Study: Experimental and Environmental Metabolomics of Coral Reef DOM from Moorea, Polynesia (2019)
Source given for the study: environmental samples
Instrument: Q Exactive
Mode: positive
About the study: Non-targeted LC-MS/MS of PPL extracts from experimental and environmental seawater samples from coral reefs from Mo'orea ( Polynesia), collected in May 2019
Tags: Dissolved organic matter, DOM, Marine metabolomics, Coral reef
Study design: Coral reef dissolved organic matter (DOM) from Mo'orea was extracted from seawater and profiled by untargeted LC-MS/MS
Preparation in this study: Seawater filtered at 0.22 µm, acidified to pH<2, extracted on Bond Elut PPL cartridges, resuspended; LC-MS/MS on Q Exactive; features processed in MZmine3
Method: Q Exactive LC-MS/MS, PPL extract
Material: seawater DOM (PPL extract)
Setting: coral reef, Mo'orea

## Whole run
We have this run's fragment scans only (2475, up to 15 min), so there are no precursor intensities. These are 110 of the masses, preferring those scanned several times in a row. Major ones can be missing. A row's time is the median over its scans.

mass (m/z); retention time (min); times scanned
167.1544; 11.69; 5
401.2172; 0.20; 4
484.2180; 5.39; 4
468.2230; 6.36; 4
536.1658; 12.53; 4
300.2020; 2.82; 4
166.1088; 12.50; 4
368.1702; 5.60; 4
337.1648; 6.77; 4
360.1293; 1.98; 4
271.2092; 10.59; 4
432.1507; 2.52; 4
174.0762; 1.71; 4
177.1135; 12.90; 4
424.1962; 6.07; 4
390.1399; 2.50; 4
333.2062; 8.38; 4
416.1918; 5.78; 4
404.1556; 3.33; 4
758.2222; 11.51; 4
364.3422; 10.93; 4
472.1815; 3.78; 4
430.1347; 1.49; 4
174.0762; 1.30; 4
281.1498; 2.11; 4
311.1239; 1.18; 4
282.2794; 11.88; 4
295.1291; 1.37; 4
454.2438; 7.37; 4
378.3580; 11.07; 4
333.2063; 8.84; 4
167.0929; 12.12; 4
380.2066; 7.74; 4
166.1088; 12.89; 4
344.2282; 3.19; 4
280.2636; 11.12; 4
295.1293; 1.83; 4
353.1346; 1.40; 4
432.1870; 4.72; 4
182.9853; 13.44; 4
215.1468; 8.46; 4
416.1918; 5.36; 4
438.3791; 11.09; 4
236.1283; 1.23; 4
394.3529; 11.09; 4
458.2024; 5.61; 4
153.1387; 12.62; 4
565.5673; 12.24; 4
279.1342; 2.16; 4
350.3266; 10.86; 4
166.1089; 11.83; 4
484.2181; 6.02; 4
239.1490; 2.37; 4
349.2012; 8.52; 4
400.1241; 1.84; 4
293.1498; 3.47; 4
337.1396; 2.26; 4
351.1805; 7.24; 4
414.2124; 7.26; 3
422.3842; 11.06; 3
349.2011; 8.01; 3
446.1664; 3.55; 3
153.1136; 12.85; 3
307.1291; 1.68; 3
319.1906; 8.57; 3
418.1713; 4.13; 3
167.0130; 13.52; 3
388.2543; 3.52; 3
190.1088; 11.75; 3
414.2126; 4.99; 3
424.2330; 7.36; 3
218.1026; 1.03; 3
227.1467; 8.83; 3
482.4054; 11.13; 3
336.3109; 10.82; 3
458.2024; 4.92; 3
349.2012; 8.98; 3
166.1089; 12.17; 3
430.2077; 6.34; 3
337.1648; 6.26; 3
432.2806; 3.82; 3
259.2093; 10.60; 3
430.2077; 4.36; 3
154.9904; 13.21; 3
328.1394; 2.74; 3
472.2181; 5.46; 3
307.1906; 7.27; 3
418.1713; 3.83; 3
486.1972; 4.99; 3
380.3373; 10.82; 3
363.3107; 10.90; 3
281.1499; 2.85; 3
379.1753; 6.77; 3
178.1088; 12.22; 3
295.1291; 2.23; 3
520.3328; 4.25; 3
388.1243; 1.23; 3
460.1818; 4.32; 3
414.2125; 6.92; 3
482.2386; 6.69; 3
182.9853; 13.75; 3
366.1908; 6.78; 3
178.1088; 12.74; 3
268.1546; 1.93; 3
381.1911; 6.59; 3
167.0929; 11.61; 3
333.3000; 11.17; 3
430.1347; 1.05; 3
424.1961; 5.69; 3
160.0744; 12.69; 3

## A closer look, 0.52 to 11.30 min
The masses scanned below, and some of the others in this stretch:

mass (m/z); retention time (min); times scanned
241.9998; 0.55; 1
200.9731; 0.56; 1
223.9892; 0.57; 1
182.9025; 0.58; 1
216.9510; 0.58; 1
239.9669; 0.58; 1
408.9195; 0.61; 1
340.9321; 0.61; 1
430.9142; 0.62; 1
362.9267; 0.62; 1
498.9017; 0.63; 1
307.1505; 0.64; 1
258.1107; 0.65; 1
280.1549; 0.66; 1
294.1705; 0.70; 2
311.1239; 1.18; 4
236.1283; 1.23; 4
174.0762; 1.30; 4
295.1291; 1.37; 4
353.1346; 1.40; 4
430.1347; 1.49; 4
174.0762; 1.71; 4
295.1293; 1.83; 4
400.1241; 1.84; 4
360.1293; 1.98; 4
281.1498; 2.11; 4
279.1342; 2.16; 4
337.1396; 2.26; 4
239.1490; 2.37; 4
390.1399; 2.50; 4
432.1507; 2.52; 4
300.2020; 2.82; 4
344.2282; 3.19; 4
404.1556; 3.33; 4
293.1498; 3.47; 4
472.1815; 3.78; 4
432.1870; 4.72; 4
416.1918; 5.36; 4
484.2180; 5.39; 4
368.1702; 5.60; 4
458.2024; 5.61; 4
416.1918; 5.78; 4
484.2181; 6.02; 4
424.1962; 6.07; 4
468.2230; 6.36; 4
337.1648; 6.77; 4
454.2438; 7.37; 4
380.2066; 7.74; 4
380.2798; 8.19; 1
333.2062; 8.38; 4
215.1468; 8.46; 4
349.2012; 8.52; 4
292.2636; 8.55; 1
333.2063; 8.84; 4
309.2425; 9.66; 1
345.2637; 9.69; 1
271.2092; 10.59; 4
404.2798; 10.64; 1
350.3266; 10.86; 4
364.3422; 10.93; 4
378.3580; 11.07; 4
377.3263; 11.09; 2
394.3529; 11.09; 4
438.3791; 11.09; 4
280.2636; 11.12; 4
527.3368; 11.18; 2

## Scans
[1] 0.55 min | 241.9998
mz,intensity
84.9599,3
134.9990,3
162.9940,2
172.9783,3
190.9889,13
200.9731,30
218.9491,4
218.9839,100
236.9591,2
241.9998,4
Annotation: Reads as inorganic or metal-containing ion. Estimated probability 0.80.

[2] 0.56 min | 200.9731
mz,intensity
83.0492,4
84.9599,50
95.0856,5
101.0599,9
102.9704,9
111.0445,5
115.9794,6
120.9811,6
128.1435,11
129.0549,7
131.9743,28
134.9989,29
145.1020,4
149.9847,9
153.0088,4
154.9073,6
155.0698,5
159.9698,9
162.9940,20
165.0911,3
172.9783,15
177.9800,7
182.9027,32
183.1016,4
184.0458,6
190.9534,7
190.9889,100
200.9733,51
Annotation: Likely calcium adduct ion: CaC8H3NO3+. Estimated probability 0.93.

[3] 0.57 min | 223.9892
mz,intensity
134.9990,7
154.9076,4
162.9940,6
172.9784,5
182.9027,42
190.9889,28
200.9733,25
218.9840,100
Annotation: Reads as inorganic or metal-containing ion. Estimated probability 0.80.

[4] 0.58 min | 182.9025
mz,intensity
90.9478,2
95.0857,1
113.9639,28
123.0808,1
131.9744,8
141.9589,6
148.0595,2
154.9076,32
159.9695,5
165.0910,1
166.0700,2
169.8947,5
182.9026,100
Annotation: Reads as inorganic or metal-containing ion. Estimated probability 0.80.

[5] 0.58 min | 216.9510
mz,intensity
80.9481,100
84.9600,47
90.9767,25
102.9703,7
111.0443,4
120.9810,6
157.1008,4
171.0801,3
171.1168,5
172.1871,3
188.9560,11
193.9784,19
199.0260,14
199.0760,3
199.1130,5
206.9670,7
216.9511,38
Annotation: Reads as inorganic or metal-containing ion. Estimated probability 0.80.

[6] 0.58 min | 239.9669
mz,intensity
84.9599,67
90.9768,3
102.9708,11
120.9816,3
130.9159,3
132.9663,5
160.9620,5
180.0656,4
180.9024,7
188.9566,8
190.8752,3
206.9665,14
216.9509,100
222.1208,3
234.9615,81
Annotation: Reads as inorganic or metal-containing ion. Estimated probability 0.80.

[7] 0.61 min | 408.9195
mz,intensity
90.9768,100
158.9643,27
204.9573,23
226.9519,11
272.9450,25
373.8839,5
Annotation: Reads as inorganic or metal-containing ion. Estimated probability 0.80.

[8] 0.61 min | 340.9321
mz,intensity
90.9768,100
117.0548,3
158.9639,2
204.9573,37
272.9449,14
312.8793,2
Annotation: Reads as inorganic or metal-containing ion. Estimated probability 0.80.

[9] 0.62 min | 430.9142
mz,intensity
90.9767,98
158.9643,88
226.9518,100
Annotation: Reads as salt cluster ion. Estimated probability 0.84.

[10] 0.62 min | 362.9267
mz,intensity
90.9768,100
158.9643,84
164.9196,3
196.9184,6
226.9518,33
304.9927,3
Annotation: Reads as salt cluster ion. Estimated probability 0.94.

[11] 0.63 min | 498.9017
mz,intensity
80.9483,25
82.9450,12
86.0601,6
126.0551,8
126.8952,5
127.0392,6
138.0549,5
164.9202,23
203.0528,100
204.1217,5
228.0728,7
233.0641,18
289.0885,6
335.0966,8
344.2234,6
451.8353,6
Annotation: Reads as salt cluster ion. This scan alone may not settle the call. Estimated probability 0.78.

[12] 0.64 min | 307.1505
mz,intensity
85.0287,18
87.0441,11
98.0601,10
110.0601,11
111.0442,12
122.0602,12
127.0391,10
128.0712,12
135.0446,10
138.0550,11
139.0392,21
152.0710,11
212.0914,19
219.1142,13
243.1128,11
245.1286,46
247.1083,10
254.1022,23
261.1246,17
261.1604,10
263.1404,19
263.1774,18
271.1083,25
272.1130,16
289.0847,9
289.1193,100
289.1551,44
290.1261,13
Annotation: Best ion formula, uncertain: C12H23N2O7+. The call may need more than this one scan.

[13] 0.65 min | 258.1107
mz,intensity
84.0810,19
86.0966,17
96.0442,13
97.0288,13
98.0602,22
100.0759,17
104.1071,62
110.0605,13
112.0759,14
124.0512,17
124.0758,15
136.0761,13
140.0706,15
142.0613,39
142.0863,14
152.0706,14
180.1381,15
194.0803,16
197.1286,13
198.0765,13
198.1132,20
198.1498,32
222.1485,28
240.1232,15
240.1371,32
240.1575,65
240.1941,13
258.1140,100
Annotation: Ion formula C8H21NO6P+; adduct and structure open. This scan alone may not settle the call.

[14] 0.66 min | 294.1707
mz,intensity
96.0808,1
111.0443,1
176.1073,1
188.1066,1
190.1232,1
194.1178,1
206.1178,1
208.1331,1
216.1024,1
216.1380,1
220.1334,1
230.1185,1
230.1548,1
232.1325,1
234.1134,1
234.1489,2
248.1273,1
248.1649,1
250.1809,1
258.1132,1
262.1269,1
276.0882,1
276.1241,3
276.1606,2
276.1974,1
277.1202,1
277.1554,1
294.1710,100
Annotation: Ion formula C16H24NO4+; adduct and structure open. This scan alone may not settle the call. Estimated probability 0.94.
Peaks:
  294.1710: C16H24NO4+ precursor
  276.1606: C16H22NO3+
  250.1809: C15H24NO2+
  248.1649: C15H22NO2+
  234.1489: C14H20NO2+
  234.1134: C13H16NO3+
  232.1325: C14H18NO2+
  230.1548: C15H20NO+
  230.1185: C14H16NO2+
  220.1334: C13H18NO2+
  216.1380: C14H18NO+
  216.1024: C13H14NO2+
  208.1331: C12H18NO2+
  206.1178: C12H16NO2+
  194.1178: C11H16NO2+
  190.1232: C12H16NO+
  188.1066: C12H14NO+
  176.1073: C11H14NO+
  111.0443: C6H7O2+
  96.0808: C6H10N+

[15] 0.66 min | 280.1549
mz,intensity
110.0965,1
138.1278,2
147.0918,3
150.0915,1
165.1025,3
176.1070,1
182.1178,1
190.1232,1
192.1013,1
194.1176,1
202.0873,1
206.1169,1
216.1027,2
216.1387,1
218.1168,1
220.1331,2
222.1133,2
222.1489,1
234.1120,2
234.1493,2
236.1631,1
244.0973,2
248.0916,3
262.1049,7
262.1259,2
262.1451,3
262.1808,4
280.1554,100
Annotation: Ion formula C15H22NO4+; adduct and structure open. This scan alone may not settle the call. Estimated probability 0.91.
Peaks:
  280.1554: C15H22NO4+ precursor
  234.1493: C14H20NO2+
  234.1120: C13H16NO3+
  222.1489: C13H20NO2+
  222.1133: C12H16NO3+
  220.1331: C13H18NO2+
  216.1387: C14H18NO+
  216.1027: C13H14NO2+
  206.1169: C12H16NO2+
  202.0873: C12H12NO2+
  194.1176: C11H16NO2+
  192.1013: C11H14NO2+
  190.1232: C12H16NO+
  182.1178: C10H16NO2+
  176.1070: C11H14NO+
  150.0915: C9H12NO+
  138.1278: C9H16N+
  110.0965: C7H12N+

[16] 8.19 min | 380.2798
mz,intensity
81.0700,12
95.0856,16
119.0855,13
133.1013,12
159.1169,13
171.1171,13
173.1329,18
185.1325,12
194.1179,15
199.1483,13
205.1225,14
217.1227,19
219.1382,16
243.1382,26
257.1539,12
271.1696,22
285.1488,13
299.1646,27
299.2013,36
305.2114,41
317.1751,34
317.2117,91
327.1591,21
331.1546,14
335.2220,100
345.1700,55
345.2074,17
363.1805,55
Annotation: Likely formula C22H34O4 ([M+NH4]+, ion C22H38NO4+). Estimated probability 0.97.
Peaks:
  335.2220: C20H31O4+
  317.2117: C20H29O3+
  305.2114: C19H29O3+
  299.2013: C20H27O2+
  219.1382: C14H19O2+
  205.1225: C13H17O2+
  199.1483: C15H19+
  194.1179: C11H16NO2+
  185.1325: C14H17+
  173.1329: C13H17+
  171.1171: C13H15+
  159.1169: C12H15+
  133.1013: C10H13+
  119.0855: C9H11+
  95.0856: C7H11+
  81.0700: C6H9+

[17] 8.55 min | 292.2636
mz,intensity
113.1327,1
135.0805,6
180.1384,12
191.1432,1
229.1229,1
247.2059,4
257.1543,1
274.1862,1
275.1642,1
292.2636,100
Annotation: Likely formula C19H33NO ([M+H]+, ion C19H34NO+). Estimated probability 0.78.
Peaks:
  292.2636: C19H34NO+ precursor
  247.2059: C17H27O+
  191.1432: C13H19O+
  180.1384: C11H18NO+
  135.0805: C9H11O+
  113.1327: C8H17+

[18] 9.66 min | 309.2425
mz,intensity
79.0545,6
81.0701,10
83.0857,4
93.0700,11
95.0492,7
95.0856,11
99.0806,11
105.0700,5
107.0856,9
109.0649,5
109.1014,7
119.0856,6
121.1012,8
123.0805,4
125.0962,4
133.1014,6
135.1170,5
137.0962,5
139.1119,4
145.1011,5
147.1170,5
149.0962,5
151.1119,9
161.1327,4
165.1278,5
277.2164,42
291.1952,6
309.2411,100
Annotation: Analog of FA 18:3;O; mass difference +14.0157, +CH2. Ion C19H33O3+, neutral C19H32O3. The link is tentative.
Peaks:
  309.2411: C19H33O3+ precursor
  277.2164: C18H29O2+
  165.1278: C11H17O+
  161.1327: C12H17+
  151.1119: C10H15O+
  149.0962: C10H13O+
  147.1170: C11H15+
  145.1011: C11H13+
  139.1119: C9H15O+
  137.0962: C9H13O+
  135.1170: C10H15+
  133.1014: C10H13+
  125.0962: C8H13O+
  123.0805: C8H11O+
  121.1012: C9H13+
  119.0856: C9H11+
  109.1014: C8H13+
  109.0649: C7H9O+
  107.0856: C8H11+
  105.0700: C8H9+
  99.0806: C6H11O+
  95.0856: C7H11+
  95.0492: C6H7O+
  93.0700: C7H9+
  83.0857: C6H11+
  81.0701: C6H9+
  79.0545: C6H7+

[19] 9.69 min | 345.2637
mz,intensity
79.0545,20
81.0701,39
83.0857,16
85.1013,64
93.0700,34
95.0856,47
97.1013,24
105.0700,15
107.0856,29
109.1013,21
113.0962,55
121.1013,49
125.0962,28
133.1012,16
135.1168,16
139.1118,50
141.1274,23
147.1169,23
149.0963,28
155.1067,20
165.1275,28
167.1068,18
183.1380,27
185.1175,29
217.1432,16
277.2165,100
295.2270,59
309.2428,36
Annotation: A weak lead: FA 18:1;O3 methyl ester, C19H36O5, [M+H]+. Estimated probability 0.54.
Peaks:
  309.2428: C19H33O3+
  295.2270: C18H31O3+
  277.2165: C18H29O2+
  217.1432: C11H21O4+
  185.1175: C10H17O3+
  183.1380: C11H19O2+
  167.1068: C10H15O2+
  165.1275: C11H17O+
  155.1067: C9H15O2+
  149.0963: C10H13O+
  147.1169: C11H15+
  141.1274: C9H17O+
  139.1118: C9H15O+
  135.1168: C10H15+
  133.1012: C10H13+
  125.0962: C8H13O+
  121.1013: C9H13+
  113.0962: C7H13O+
  109.1013: C8H13+
  107.0856: C8H11+
  105.0700: C8H9+
  97.1013: C7H13+
  95.0856: C7H11+
  93.0700: C7H9+
  85.1013: C6H13+
  83.0857: C6H11+
  81.0701: C6H9+
  79.0545: C6H7+

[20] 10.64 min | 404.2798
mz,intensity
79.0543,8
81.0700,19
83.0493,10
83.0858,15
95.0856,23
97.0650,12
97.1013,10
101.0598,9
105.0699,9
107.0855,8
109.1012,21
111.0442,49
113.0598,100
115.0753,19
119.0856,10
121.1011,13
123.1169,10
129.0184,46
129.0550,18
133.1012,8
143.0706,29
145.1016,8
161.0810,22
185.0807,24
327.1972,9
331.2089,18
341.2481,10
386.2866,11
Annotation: Best ion formula, uncertain: C24H38NO4+. Estimated probability 0.72.
Peaks:
  341.2481: C23H33O2+
  185.0807: C9H13O4+
  161.0810: C7H13O4+
  145.1016: C11H13+
  143.0706: C7H11O3+
  133.1012: C10H13+
  129.0550: C6H9O3+
  129.0184: C5H5O4+
  123.1169: C9H15+
  121.1011: C9H13+
  119.0856: C9H11+
  115.0753: C6H11O2+
  113.0598: C6H9O2+
  111.0442: C6H7O2+
  109.1012: C8H13+
  107.0855: C8H11+
  105.0699: C8H9+
  101.0598: C5H9O2+
  97.1013: C7H13+
  97.0650: C6H9O+
  95.0856: C7H11+
  83.0858: C6H11+
  83.0493: C5H7O+
  81.0700: C6H9+
  79.0543: C6H7+

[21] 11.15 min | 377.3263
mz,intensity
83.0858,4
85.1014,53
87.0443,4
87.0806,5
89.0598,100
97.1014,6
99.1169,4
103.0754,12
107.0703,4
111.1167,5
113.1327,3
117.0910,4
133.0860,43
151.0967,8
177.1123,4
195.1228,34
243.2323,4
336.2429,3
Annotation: Level 3: related to the [M+H]+ ion of Laureth-5, CCCCCCCCCCCCOCCOCCOCCOCCOCCO, with -CH2O (-30.0106 Da). Formula C21H44O5, [M+H]+. Treat the relationship as a lead only.
Peaks:
  195.1228: C8H19O5+
  151.0967: C6H15O4+
  117.0910: C6H13O2+
  113.1327: C8H17+
  111.1167: C8H15+
  103.0754: C5H11O2+
  99.1169: C7H15+
  97.1014: C7H13+
  87.0806: C5H11O+
  87.0443: C4H7O2+
  85.1014: C6H13+
  83.0858: C6H11+

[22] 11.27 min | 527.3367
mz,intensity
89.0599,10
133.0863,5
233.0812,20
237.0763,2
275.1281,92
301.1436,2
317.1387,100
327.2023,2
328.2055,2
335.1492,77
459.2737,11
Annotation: Likely formula C32H46O6 ([M+H]+, ion C32H47O6+). Estimated probability 0.93.
Chance of each structure for C32H46O6 [M+H]+:
  48% C=C(C)C(CC=C(C)C)CC1(CC=C(C)C)C(=O)C2=C(OC(C)C(C)C2=O)C(C(CCC)CC(=O)O)=C1O
  16% C=C(C)C1C(CC2(CC=C(C)C)C(=O)C(C(CCC)CC(=O)O)=C3OC(C)(C)CC(=O)C3=C2O)CC1(C)C
  12% C=C(C)CCC(CC1(CC=C(C)C)C(=O)C(C(CCC)CC(=O)O)=C(O)C2=C1OC(C)C(C)C2=O)C(=C)C
  5% C=C(C)C1CC(CC2(CC=C(C)C)C(=O)C3=C(OC(C)C(C)C3=O)C(C(CCC)CC(=O)O)=C2O)C1(C)C
  19% not listed
Peaks:
  459.2737: C27H39O6+
  335.1492: C18H23O6+
  317.1387: C18H21O5+
  275.1281: C16H19O4+
  233.0812: C13H13O4+

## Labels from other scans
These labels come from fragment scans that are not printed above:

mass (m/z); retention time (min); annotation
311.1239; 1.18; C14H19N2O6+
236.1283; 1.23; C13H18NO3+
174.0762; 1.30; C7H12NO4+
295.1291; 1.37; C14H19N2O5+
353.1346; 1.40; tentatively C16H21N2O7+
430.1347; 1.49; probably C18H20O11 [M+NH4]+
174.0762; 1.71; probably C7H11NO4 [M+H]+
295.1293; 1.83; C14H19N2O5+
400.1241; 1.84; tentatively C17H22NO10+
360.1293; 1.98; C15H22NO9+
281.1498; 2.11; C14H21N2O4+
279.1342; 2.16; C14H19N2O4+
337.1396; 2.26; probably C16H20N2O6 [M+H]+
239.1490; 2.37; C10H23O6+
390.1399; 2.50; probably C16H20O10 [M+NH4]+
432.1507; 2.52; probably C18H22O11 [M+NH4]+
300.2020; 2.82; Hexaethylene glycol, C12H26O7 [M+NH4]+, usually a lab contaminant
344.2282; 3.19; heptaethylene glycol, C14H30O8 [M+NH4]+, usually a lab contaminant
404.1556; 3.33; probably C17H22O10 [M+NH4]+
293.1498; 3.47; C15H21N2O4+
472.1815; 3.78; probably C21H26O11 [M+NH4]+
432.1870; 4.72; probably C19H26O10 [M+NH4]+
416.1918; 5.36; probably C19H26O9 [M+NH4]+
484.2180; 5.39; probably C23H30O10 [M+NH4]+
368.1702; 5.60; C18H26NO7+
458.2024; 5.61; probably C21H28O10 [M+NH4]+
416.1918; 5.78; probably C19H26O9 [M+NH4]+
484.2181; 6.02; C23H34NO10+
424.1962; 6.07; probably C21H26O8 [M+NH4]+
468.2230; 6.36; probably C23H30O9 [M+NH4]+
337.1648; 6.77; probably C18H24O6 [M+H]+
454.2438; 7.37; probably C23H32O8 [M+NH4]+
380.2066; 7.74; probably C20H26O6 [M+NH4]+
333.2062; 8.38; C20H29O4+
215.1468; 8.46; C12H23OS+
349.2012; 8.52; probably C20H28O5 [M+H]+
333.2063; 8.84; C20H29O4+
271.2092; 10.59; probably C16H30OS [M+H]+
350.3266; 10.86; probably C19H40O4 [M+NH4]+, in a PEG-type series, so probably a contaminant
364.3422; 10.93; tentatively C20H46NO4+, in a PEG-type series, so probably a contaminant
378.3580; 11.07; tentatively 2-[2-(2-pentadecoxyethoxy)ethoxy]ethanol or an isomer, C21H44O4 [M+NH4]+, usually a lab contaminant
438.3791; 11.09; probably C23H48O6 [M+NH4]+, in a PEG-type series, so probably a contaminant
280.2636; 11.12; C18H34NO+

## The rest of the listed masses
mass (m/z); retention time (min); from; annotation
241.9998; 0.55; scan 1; probably an inorganic or metal-containing ion
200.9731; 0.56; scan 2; probably a calcium adduct ion
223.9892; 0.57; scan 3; probably an inorganic or metal-containing ion
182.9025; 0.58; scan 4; probably an inorganic or metal-containing ion
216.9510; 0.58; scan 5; probably an inorganic or metal-containing ion
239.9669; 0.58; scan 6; probably an inorganic or metal-containing ion
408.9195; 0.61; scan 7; probably an inorganic or metal-containing ion
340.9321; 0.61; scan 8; probably an inorganic or metal-containing ion
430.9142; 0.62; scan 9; probably a salt cluster ion
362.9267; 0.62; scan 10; probably a salt cluster ion
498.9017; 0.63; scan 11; probably a salt cluster ion
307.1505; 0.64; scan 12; tentatively C12H23N2O7+
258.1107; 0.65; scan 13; probably C8H21NO6P+
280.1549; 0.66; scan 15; probably C15H22NO4+
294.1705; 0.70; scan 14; probably C16H24NO4+
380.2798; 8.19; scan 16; probably C22H34O4 [M+NH4]+
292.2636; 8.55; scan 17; probably C19H33NO [M+H]+
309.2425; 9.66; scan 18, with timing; probably [M+H-2H2O]+ of the molecule that gives 345.2637 (tentatively FA 18:1;O3 methyl ester)
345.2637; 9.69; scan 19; tentatively FA 18:1;O3 methyl ester, C19H36O5 [M+H]+
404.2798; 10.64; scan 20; tentatively C24H38NO4+
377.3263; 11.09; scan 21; probably C21H44O5 [M+H]+
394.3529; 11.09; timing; probably [M+NH4]+ of the molecule that gives 377.3263 (C21H44O5)
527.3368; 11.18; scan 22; probably C32H46O6 [M+H]+

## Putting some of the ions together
- At 9.69 min, 2 masses probably come from one molecule, tentatively FA 18:1;O3 methyl ester (C19H36O5): 345.2637 [M+H]+ and 309.2425 [M+H-2H2O]+.
- At 11.09 min, 2 masses probably come from one molecule, C21H44O5: 377.3263 [M+H]+ and 394.3529 [M+NH4]+.